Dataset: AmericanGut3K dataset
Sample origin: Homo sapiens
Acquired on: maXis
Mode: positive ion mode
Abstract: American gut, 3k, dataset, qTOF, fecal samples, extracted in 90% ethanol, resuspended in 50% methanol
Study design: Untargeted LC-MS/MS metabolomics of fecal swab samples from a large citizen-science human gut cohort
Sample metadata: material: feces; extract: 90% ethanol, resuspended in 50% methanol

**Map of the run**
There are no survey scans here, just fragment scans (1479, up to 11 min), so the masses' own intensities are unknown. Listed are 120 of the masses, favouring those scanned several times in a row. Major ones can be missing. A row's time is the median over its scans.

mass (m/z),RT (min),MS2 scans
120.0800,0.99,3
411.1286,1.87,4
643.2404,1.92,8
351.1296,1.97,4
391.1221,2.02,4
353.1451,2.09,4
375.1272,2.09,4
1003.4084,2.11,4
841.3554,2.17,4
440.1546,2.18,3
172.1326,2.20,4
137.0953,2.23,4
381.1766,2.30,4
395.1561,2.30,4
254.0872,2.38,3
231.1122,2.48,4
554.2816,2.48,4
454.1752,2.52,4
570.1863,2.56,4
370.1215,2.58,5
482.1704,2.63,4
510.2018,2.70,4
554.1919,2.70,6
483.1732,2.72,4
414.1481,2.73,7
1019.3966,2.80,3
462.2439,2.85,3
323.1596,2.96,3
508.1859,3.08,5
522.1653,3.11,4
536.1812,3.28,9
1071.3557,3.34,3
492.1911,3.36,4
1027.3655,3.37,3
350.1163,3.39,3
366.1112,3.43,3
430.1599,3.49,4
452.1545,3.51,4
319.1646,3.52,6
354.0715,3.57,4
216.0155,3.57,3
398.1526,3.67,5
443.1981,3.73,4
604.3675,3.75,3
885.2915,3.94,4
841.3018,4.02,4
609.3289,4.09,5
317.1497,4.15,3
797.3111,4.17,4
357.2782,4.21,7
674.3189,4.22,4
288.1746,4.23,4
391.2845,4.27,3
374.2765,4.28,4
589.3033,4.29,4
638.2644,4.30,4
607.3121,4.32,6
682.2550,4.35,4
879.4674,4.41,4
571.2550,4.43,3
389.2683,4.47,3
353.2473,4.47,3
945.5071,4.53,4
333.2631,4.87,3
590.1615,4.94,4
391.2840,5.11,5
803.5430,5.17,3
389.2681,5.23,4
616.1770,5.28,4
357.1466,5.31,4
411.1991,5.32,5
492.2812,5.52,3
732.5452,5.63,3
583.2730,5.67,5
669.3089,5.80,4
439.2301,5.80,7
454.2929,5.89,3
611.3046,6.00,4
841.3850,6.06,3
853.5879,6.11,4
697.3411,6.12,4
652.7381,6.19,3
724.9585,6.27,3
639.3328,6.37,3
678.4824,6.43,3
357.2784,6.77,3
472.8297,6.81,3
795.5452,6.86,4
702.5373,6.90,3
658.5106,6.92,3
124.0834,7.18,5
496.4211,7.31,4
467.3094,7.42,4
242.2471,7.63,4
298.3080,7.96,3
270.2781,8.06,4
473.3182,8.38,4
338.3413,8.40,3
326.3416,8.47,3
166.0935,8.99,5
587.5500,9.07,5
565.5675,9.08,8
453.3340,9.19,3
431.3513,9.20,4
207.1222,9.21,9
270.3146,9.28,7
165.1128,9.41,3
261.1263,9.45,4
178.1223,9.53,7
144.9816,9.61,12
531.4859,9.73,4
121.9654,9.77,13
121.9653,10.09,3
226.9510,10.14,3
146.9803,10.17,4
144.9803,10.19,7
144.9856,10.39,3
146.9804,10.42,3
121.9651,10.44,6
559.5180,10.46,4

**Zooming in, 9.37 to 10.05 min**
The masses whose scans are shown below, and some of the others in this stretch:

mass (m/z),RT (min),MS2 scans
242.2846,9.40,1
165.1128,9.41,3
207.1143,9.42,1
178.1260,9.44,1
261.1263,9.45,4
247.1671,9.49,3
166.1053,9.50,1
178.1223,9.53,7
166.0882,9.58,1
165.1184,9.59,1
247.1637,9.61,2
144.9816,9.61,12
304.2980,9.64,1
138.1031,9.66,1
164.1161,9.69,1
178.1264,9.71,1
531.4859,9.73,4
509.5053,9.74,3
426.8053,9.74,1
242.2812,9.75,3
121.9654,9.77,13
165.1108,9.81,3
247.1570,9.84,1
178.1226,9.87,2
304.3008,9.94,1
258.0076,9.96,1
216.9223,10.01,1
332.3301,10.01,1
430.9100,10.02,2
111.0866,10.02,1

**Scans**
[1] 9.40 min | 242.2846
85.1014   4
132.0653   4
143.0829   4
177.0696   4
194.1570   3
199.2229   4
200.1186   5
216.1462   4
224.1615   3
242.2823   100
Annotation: The ion is C16H36N+.

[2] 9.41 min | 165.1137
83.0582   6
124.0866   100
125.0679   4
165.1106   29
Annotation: Best ion formula, uncertain: C8H13N4+. This scan alone may not settle the call. (p = 0.81).
Peak formulas, by exact mass:
- 124.0866 C6H10N3+ loss of C2H3N

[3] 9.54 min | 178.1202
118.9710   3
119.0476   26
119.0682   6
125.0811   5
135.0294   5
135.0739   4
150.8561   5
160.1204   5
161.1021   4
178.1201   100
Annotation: Best ion formula, uncertain: C9H17NNaO+. This scan alone may not settle the call.

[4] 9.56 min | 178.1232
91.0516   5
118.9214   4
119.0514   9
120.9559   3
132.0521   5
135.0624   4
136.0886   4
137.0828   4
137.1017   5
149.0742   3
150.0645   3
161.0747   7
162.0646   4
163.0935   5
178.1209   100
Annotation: The ion is C11H16NO+. This scan alone may not settle the call.

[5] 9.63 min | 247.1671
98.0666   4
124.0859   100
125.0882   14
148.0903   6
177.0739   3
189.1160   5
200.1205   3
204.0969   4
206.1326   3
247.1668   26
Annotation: Best ion formula, uncertain: C12H19N6+. This scan alone may not settle the call. (p = 0.86).
Peak formulas, by exact mass:
- 124.0859 C6H10N3+
- 247.1668 C12H19N6+ (precursor)

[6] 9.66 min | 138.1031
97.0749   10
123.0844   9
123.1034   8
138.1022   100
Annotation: The ion is C7H12N3+. This scan alone may not settle the call.

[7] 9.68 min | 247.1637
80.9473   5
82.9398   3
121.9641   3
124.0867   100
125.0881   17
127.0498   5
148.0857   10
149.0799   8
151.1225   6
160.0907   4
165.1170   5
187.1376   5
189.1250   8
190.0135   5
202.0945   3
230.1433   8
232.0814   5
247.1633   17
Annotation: The ion is C11H23N2O4+. This scan alone may not settle the call. Some main peaks are unassigned, so the spectrum may be mixed.

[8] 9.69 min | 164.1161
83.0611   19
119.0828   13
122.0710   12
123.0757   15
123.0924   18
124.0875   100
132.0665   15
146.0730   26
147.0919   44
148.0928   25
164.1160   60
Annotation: Fragments with one fitting formula: 83.0611 C4H7N2+.

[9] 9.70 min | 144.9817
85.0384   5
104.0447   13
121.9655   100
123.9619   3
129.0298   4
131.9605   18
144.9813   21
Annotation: Reads as inorganic or metal-containing ion. (p = 0.80)

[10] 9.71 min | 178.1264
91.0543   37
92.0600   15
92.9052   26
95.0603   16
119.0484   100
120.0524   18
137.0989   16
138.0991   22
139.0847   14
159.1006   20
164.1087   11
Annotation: No annotation.

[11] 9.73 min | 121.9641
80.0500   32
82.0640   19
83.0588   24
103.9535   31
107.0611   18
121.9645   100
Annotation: Reads as inorganic or metal-containing ion. This scan alone may not settle the call. (p = 0.53)

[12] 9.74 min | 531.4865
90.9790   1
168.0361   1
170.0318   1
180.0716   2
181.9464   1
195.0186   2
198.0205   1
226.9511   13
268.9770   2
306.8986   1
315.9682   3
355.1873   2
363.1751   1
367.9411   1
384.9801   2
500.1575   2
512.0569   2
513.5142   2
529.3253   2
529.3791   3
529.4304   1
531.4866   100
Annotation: Best ion formula, uncertain: C32H64N2NaO2+. Another ion of the same compound would help confirm this.

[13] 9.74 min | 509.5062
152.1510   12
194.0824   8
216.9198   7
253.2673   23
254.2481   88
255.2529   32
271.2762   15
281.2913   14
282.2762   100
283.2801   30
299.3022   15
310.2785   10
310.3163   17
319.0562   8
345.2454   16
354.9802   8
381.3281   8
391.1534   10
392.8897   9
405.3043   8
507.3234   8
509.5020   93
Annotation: Best ion formula, uncertain: C32H65N2O2+. This scan alone may not settle the call. Some main peaks are unassigned, so the spectrum may be mixed.

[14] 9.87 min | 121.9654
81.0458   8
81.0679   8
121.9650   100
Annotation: Reads as inorganic or metal-containing ion. This scan alone may not settle the call. (p = 0.62)

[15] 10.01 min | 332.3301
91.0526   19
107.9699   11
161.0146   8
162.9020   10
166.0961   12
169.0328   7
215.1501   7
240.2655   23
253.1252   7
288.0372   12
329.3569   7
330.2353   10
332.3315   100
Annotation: The ion is C23H42N+.

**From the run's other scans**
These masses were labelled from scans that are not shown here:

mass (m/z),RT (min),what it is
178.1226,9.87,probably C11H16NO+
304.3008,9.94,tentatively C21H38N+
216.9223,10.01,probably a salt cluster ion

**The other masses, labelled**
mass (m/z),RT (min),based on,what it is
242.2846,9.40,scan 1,probably C16H36N+
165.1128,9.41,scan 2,tentatively C8H13N4+
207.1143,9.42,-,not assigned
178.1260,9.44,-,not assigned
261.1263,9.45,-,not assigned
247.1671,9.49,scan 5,tentatively C12H19N6+
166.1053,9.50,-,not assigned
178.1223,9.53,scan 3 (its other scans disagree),tentatively C9H17NNaO+
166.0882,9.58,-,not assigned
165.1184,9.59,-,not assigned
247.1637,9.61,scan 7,probably C11H23N2O4+ (the spectrum may be mixed)
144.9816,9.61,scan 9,probably an inorganic or metal-containing ion
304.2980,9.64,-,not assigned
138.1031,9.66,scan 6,probably C7H12N3+
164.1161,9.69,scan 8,not assigned
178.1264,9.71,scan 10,not assigned
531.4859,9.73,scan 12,tentatively C32H64N2NaO2+
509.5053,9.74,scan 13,tentatively C32H65N2O2+ (the spectrum may be mixed)
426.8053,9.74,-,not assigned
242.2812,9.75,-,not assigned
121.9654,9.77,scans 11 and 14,probably an inorganic or metal-containing ion
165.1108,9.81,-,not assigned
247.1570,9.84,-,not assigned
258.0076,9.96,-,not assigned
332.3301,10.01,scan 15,probably C23H42N+
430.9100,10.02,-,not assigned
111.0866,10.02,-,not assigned